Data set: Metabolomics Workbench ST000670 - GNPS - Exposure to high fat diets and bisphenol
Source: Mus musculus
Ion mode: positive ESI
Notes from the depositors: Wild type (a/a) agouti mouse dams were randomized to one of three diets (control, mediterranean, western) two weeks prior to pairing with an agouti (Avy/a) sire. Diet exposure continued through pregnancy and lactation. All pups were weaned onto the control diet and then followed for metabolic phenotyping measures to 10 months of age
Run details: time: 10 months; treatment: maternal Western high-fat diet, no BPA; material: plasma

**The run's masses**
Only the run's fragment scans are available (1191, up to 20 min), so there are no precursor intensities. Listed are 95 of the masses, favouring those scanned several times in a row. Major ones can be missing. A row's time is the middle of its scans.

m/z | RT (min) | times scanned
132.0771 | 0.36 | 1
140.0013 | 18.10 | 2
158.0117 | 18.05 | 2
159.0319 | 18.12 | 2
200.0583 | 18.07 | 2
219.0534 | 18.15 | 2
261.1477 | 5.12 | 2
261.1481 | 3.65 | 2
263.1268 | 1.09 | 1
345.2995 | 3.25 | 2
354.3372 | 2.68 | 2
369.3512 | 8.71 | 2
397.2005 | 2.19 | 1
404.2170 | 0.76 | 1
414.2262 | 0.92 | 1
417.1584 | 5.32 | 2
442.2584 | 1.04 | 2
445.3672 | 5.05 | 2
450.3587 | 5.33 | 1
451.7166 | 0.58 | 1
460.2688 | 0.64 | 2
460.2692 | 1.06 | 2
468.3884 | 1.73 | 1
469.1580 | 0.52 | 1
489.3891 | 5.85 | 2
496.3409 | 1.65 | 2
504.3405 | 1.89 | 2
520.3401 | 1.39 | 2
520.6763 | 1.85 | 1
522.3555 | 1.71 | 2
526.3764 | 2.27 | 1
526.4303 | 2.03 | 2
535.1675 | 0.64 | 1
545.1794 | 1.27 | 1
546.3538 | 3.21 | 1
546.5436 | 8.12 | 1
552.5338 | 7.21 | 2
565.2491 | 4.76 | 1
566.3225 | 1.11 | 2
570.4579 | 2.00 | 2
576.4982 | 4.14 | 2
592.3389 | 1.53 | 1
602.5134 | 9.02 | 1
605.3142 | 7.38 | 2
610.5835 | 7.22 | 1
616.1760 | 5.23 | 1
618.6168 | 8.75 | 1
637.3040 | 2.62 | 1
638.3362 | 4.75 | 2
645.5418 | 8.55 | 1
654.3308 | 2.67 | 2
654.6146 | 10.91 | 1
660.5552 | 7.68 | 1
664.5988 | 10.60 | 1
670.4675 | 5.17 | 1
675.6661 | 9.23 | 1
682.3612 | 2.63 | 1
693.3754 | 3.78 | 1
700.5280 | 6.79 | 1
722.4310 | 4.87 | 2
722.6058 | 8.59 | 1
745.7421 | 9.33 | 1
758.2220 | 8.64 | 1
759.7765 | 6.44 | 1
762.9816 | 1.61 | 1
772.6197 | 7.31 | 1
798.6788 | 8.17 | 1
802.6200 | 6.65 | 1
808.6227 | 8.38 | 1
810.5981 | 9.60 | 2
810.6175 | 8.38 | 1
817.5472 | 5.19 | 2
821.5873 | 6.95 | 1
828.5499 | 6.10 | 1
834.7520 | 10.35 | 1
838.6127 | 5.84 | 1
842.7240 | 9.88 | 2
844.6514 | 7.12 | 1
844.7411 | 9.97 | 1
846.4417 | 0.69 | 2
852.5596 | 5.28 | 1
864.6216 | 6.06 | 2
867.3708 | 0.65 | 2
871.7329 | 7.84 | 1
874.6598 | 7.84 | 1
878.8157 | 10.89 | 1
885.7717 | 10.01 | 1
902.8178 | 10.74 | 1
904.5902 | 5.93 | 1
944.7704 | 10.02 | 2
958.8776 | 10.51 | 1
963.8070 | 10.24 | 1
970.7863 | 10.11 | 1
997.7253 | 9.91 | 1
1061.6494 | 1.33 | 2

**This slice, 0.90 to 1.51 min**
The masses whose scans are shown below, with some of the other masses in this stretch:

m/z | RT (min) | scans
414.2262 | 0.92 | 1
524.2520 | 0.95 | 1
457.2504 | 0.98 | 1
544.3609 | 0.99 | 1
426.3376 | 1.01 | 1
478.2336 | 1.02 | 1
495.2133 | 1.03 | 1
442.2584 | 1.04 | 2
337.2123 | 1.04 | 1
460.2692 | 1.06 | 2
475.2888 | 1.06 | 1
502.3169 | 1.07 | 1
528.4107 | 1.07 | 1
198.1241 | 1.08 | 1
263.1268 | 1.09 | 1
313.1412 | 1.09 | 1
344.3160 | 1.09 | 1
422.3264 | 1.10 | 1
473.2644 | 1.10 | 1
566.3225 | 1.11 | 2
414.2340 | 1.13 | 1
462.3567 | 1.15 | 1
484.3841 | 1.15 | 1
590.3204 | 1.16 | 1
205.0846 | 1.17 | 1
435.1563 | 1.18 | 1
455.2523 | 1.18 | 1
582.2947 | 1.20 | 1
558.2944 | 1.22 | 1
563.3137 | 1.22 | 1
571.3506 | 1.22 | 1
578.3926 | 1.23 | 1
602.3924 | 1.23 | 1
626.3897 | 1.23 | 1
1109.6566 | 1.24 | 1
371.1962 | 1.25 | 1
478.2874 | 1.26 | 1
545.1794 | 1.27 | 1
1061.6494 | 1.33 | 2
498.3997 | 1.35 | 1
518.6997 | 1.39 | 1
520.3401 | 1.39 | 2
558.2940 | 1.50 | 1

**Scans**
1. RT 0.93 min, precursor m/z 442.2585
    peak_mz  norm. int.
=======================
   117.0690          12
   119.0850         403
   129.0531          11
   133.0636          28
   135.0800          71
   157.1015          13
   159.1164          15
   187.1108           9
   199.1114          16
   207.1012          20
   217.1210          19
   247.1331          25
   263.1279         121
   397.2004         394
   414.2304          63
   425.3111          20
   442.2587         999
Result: Best ion formula, uncertain: C26H36NO5+. Estimated probability 0.56.
Annotated peaks:
m/z 119.0850 C9H11+
m/z 133.0636 C9H9O+
m/z 135.0800 C9H11O+
m/z 199.1114 C14H15O+
m/z 207.1012 C12H15O3+
m/z 217.1210 C14H17O2+
m/z 247.1331 C15H19O3+
m/z 263.1279 C15H19O4+
m/z 397.2004 C24H29O5+ (C2H7N lost)
m/z 442.2587 C26H36NO5+ (precursor)

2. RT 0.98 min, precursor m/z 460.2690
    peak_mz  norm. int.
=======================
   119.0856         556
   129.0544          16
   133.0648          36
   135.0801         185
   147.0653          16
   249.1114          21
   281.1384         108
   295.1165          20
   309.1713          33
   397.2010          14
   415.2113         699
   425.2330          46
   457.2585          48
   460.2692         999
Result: Best ion formula, uncertain: C26H38NO6+. Estimated probability 0.59.
Annotated peaks:
m/z 119.0856 C9H11+
m/z 133.0648 C9H9O+
m/z 135.0801 C9H11O+
m/z 281.1384 C15H21O5+
m/z 415.2113 C24H31O6+ (C2H7N lost)
m/z 425.2330 C26H33O5+ (H2O + NH3 lost)
m/z 460.2692 C26H38NO6+ (precursor)

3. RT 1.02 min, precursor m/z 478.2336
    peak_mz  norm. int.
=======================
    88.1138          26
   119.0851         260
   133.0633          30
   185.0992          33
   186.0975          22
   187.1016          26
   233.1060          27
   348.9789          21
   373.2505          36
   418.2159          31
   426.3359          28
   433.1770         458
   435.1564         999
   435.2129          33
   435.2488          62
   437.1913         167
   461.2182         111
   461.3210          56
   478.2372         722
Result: Losses from the precursor: C2H7N to 433.1770. Low-mass fragments fit 119.0851 C9H11+.

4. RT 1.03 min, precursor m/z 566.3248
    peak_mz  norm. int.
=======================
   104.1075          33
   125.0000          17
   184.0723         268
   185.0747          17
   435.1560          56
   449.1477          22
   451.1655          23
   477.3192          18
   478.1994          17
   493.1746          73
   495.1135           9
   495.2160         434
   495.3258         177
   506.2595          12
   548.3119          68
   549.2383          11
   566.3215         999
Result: Best ion formula, uncertain: C28H50NNaO7P+. This scan alone may not settle the call.

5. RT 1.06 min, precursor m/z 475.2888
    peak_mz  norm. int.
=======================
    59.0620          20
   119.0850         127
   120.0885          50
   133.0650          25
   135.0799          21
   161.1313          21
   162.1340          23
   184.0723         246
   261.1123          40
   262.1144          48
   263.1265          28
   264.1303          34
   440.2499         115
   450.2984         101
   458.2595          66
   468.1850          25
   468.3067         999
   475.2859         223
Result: Losses from the precursor: H2O + NH3 to 440.2499. Low-mass fragments fit 119.0850 C9H11+.

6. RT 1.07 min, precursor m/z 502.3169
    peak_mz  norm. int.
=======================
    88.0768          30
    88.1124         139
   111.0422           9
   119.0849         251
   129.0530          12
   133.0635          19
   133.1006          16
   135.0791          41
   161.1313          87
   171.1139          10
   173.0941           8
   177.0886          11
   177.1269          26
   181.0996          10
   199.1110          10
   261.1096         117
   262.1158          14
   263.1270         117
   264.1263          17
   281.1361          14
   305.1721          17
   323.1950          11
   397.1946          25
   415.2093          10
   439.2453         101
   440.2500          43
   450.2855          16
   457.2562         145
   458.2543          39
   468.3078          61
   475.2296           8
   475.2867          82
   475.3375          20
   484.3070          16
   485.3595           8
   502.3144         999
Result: Losses from the precursor: C2H7N to 457.2562. Formula candidates: C29H44NO6+, score 0.84; C22H49NO9P+, score 0.14. Top candidate: [M+H]+ of C29H43NO6. Under C29H44NO6+: assigned ions: 484.3070 C29H42NO5+, 458.2543 C26H36NO6+, 457.2562 C27H37O6+, 450.2855 C25H40NO6+, 439.2453 C27H35O5+, 415.2093 C24H31O6+, 305.1721 C18H25O4+, 281.1361 C15H21O5+, 263.1270 C15H19O4+, 261.1096 C15H17O4+, 181.0996 C14H13+, 177.1269 C12H17O+, 161.1313 C12H17+, 135.0791 C9H11O+, 133.1006 C10H13+, 133.0635 C9H9O+, 119.0849 C9H11+, 88.1124 C5H14N+.

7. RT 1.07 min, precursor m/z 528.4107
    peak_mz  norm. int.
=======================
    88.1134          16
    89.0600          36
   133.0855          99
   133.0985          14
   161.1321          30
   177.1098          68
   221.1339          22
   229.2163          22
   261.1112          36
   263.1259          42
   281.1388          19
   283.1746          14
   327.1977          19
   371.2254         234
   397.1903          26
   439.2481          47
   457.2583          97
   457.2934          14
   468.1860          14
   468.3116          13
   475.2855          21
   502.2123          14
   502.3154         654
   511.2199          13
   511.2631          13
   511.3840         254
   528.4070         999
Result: Best ion formula, uncertain: C26H58NO9+. This scan alone may not settle the call.

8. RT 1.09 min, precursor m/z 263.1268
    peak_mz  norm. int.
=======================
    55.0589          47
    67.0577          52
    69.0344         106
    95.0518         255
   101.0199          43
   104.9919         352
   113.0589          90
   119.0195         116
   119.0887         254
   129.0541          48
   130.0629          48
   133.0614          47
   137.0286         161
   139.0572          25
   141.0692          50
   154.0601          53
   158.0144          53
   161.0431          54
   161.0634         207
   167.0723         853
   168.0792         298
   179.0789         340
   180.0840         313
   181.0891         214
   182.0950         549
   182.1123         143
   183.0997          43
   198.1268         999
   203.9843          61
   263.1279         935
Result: Best ion formula, uncertain: C15H19O4+. This spectrum alone may not be enough to confirm it.

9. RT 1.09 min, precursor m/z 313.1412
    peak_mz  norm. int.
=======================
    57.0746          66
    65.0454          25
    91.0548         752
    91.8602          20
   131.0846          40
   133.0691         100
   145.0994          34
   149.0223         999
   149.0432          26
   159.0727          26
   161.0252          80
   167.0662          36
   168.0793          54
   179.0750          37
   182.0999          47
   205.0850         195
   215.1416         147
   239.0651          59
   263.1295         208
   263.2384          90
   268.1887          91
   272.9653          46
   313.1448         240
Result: Tentatively Benzyl butyl phthalate, CCCCOC(=O)c1ccccc1C(=O)OCc1ccccc1 or a related isomer (C19H20O4, [M+H]+). This scan alone may not settle the call. Estimated probability 0.61.
Candidates for C19H20O4 [M+H]+, with the chance of each:
Benzyl butyl phthalate, CCCCOC(=O)c1ccccc1C(=O)OCc1ccccc1: 0.42
other: 0.58
Annotated peaks:
m/z 91.0548 C7H7+
m/z 149.0223 C8H5O3+
m/z 205.0850 C12H13O3+
m/z 215.1416 C15H19O+ (C4H2O3 lost)
m/z 313.1448 C19H21O4+ (precursor)

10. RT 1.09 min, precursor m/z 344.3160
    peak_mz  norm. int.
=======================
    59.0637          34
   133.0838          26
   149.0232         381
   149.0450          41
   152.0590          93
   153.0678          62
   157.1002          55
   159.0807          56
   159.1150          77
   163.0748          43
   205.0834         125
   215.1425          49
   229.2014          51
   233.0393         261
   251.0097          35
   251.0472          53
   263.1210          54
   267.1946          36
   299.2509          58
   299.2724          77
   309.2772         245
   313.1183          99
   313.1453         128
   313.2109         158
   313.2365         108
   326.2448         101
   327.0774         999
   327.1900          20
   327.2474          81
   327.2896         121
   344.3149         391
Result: Best ion formula, uncertain: C20H42NO3+. Some main peaks are unassigned, so the spectrum may be mixed.

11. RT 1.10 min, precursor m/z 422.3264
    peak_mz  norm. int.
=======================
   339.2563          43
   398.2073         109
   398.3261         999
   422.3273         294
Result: Formula candidates: C25H44NO4+, score 0.61.

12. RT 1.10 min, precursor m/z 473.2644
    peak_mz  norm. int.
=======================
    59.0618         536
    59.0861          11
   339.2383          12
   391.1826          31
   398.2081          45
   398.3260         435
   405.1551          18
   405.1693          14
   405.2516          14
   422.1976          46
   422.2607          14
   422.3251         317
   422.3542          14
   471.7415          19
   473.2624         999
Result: Best ion formula, uncertain: C22H43NaO7P+. This ion alone may not settle the call. Some main peaks are unassigned, so the spectrum may be mixed.

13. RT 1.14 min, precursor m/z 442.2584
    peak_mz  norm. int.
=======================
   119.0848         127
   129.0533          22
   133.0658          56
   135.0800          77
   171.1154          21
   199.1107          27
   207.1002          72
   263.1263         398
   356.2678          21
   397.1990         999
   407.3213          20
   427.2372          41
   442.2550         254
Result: Best ion formula, uncertain: C26H36NO5+. Estimated probability 0.56.
Annotated peaks:
m/z 119.0848 C9H11+
m/z 135.0800 C9H11O+
m/z 207.1002 C12H15O3+
m/z 263.1263 C15H19O4+
m/z 397.1990 C24H29O5+ (C2H7N lost)
m/z 442.2550 C26H36NO5+ (precursor)

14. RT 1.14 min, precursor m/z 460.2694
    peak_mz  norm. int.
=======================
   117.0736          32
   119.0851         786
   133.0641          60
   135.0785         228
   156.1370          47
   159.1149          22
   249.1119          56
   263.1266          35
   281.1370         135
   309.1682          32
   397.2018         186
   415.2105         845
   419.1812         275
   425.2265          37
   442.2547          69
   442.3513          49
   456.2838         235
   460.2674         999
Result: Losses from the precursor: C2H7N to 415.2105. Low-mass fragments fit 119.0851 C9H11+.

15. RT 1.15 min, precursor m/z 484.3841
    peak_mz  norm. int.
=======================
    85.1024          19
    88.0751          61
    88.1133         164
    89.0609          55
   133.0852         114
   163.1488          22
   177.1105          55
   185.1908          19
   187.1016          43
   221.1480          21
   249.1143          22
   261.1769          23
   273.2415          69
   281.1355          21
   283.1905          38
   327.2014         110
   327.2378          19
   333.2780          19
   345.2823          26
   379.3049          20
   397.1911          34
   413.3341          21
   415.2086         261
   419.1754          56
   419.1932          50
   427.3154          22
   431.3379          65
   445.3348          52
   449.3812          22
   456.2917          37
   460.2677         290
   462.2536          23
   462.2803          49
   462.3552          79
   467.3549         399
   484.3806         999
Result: Best ion formula, uncertain: C24H54NO8+. This scan alone may not settle the call.

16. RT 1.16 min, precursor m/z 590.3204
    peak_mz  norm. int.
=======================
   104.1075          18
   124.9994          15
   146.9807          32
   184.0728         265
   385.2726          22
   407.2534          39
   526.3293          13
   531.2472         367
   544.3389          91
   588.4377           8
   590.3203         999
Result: Probably LPC 22:6, C30H50NO7P, as [M+Na]+. Estimated probability 0.73.
Annotated peaks:
m/z 104.1075 C5H14NO+
m/z 146.9807 C2H5NaO4P+
m/z 531.2472 C27H41NaO7P+ (C3H9N lost)
m/z 590.3203 C30H50NNaO7P+ (precursor)

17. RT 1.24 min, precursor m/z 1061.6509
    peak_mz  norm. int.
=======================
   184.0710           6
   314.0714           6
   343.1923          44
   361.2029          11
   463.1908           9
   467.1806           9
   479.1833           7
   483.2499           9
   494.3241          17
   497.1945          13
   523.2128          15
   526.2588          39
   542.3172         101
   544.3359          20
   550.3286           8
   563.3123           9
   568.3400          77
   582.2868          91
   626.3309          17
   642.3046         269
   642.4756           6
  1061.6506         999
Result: A weak lead: LPC 18:2, C26H50NO7P, [2M+Na]+. This ion alone may not settle the call. Estimated probability 0.54.

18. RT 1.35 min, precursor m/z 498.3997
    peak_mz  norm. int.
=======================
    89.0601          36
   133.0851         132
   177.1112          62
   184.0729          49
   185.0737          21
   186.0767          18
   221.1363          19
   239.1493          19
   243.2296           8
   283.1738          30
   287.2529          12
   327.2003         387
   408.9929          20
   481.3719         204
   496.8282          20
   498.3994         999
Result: Likely formula C25H52O8 ([M+NH4]+, ion C25H56NO8+). Estimated probability 0.96.
Annotated peaks:
m/z 89.0601 C4H9O2+
m/z 133.0851 C6H13O3+
m/z 177.1112 C8H17O4+
m/z 186.0767 C8H12NO4+
m/z 221.1363 C10H21O5+
m/z 239.1493 C10H23O6+
m/z 283.1738 C12H27O7+
m/z 327.2003 C14H31O8+
m/z 481.3719 C25H53O8+ (NH3 lost)
m/z 498.3994 C25H56NO8+ (precursor)

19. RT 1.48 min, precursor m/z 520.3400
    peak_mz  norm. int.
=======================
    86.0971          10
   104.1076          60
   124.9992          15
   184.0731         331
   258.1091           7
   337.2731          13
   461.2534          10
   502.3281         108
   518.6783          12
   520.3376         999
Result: This mass peaks at the same time as that of scan 17, and the two masses fit one molecule, C26H50NO7P, as [2M+Na]+ there and [M+H]+ here. Lipid: LPC 18:2 (C26H50NO7P, [M+H]+). The chain is known only by its carbons and double bonds.
Annotated peaks:
m/z 104.1076 C5H14NO+
m/z 124.9992 C2H6O4P+
m/z 184.0731 C5H15NO4P+
m/z 337.2731 C21H37O3+
m/z 502.3281 C26H49NO6P+ (H2O lost)
m/z 520.3376 C26H51NO7P+ (precursor)

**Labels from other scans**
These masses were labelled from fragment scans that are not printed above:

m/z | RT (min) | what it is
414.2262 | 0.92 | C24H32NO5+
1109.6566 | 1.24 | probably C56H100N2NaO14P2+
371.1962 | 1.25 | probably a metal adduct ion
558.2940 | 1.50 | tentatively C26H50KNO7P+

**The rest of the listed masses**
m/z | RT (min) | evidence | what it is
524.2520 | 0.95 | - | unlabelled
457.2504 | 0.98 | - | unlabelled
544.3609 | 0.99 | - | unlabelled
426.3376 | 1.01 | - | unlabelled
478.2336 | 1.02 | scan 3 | unlabelled
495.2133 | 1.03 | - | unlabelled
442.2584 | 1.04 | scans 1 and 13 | tentatively C26H36NO5+
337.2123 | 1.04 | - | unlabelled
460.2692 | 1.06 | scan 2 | tentatively C26H38NO6+
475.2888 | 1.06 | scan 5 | unlabelled
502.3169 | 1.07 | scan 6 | unlabelled
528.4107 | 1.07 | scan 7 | tentatively C26H58NO9+
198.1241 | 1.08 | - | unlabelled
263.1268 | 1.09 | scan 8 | tentatively C15H19O4+
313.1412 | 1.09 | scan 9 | tentatively Benzyl butyl phthalate or an isomer, C19H20O4 [M+H]+, usually a lab contaminant
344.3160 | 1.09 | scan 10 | tentatively C20H42NO3+ (the spectrum may be mixed)
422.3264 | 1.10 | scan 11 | unlabelled
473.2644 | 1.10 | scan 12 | tentatively C22H43NaO7P+ (the spectrum may be mixed)
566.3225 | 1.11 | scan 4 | tentatively C28H50NNaO7P+
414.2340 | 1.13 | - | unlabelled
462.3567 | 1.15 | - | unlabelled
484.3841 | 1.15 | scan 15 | tentatively C24H54NO8+
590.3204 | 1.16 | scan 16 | likely LPC 22:6, C30H50NO7P [M+Na]+
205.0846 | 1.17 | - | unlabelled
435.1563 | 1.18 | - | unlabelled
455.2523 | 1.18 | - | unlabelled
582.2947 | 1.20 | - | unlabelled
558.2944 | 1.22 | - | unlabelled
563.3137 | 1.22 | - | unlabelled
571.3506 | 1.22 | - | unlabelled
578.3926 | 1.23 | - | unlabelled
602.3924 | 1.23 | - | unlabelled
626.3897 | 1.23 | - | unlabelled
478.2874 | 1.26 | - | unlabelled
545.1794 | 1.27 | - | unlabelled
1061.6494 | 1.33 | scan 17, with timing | probably [2M+Na]+ of the molecule that gives 520.3401 (LPC 18:2)
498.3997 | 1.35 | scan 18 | probably C25H52O8 [M+NH4]+
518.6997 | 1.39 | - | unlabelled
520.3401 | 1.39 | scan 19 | LPC 18:2, C26H50NO7P [M+H]+

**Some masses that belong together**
- At 1.39 min, 2 masses probably come from one molecule, LPC 18:2 (C26H50NO7P): 520.3401 [M+H]+ and 1061.6494 [2M+Na]+.